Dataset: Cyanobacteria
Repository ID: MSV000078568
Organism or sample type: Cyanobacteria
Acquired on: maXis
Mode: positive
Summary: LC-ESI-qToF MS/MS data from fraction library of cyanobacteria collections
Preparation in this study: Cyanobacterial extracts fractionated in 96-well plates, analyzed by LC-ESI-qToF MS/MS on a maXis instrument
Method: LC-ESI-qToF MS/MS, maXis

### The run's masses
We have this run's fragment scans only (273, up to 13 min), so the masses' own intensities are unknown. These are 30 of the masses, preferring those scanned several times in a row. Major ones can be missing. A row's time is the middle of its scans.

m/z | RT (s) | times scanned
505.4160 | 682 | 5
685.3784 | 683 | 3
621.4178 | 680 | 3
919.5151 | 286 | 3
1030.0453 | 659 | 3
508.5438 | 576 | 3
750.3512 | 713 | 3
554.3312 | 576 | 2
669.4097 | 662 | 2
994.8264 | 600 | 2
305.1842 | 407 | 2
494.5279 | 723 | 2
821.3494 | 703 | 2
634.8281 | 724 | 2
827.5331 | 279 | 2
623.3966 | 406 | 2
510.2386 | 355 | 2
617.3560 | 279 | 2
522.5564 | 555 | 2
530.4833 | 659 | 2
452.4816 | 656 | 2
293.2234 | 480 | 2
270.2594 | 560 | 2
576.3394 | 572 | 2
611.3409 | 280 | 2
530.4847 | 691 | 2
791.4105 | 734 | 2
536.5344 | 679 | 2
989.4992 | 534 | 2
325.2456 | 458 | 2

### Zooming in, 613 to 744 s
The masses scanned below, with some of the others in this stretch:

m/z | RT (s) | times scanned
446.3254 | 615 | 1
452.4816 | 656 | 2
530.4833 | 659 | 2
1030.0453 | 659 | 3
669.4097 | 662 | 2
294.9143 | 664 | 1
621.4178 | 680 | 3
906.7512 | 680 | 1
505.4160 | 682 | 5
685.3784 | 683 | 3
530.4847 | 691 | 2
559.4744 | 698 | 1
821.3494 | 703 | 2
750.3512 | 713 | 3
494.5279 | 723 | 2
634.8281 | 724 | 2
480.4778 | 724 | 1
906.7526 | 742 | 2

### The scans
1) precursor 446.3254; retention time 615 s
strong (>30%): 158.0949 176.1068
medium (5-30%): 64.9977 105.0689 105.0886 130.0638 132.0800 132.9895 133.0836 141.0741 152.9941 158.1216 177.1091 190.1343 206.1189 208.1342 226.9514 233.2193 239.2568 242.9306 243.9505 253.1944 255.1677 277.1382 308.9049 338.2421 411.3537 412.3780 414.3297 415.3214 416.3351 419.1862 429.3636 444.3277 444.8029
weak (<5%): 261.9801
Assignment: Best ion formula, uncertain: C27H44NO4+.
Peaks: 105.0689 C8H9+; 130.0638 C9H8N+; 132.0800 C9H10N+; 158.0949 C11H12N+; 176.1068 C11H14NO+; 206.1189 C12H16NO2+; 208.1342 C12H18NO2+; 253.1944 C19H25+ (loss of C8H19NO4)

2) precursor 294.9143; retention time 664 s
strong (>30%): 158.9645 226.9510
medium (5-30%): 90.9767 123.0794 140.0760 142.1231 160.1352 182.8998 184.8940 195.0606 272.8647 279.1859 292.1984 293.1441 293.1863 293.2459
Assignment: Reads as inorganic or metal-containing ion.

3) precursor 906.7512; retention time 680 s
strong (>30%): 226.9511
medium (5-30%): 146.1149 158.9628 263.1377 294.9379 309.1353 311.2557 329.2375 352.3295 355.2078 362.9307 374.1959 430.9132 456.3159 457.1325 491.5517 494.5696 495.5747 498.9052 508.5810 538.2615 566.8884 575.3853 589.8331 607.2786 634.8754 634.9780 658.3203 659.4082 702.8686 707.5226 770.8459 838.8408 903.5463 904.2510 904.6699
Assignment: Best ion formula, uncertain: C58H100NO6+. Some main peaks are unassigned, so the spectrum may be mixed.

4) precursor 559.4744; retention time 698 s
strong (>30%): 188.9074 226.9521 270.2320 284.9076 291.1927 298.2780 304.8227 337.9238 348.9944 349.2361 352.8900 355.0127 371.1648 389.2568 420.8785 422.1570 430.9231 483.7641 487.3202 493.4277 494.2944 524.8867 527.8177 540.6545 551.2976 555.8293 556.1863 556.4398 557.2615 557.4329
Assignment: Best ion formula, uncertain: C34H64NaO4+. Another ion of the same compound would help confirm this.

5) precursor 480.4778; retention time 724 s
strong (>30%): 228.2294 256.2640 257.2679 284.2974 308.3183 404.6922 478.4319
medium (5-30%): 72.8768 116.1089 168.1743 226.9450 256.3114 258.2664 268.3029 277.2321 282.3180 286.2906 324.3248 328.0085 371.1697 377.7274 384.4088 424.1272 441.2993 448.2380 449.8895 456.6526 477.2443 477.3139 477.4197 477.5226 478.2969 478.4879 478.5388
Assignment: Tentatively the lipid Cer 31:0;O2 (C31H63NO3, [M+H-H2O]+).

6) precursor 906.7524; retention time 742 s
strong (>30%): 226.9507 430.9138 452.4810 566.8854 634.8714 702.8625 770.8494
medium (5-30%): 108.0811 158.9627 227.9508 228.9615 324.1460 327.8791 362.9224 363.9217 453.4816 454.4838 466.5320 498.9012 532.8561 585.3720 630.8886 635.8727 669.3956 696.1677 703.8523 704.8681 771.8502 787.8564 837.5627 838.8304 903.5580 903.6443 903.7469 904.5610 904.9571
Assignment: Best ion formula, uncertain: C58H100NO6+. Some main peaks are unassigned, so the spectrum may be mixed.

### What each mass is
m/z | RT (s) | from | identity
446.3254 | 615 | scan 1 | tentatively C27H44NO4+
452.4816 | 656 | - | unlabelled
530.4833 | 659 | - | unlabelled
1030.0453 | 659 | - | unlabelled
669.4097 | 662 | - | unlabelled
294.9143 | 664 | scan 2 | probably an inorganic or metal-containing ion
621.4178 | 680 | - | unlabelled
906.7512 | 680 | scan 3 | tentatively C58H100NO6+ (the spectrum may be mixed)
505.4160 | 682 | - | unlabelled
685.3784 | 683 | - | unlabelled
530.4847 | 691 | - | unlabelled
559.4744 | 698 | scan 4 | tentatively C34H64NaO4+
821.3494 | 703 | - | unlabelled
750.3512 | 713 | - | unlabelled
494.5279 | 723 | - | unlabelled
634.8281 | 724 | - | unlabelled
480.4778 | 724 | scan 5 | tentatively Cer 31:0;O2, C31H63NO3 [M+H-H2O]+
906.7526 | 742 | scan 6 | tentatively C58H100NO6+ (the spectrum may be mixed)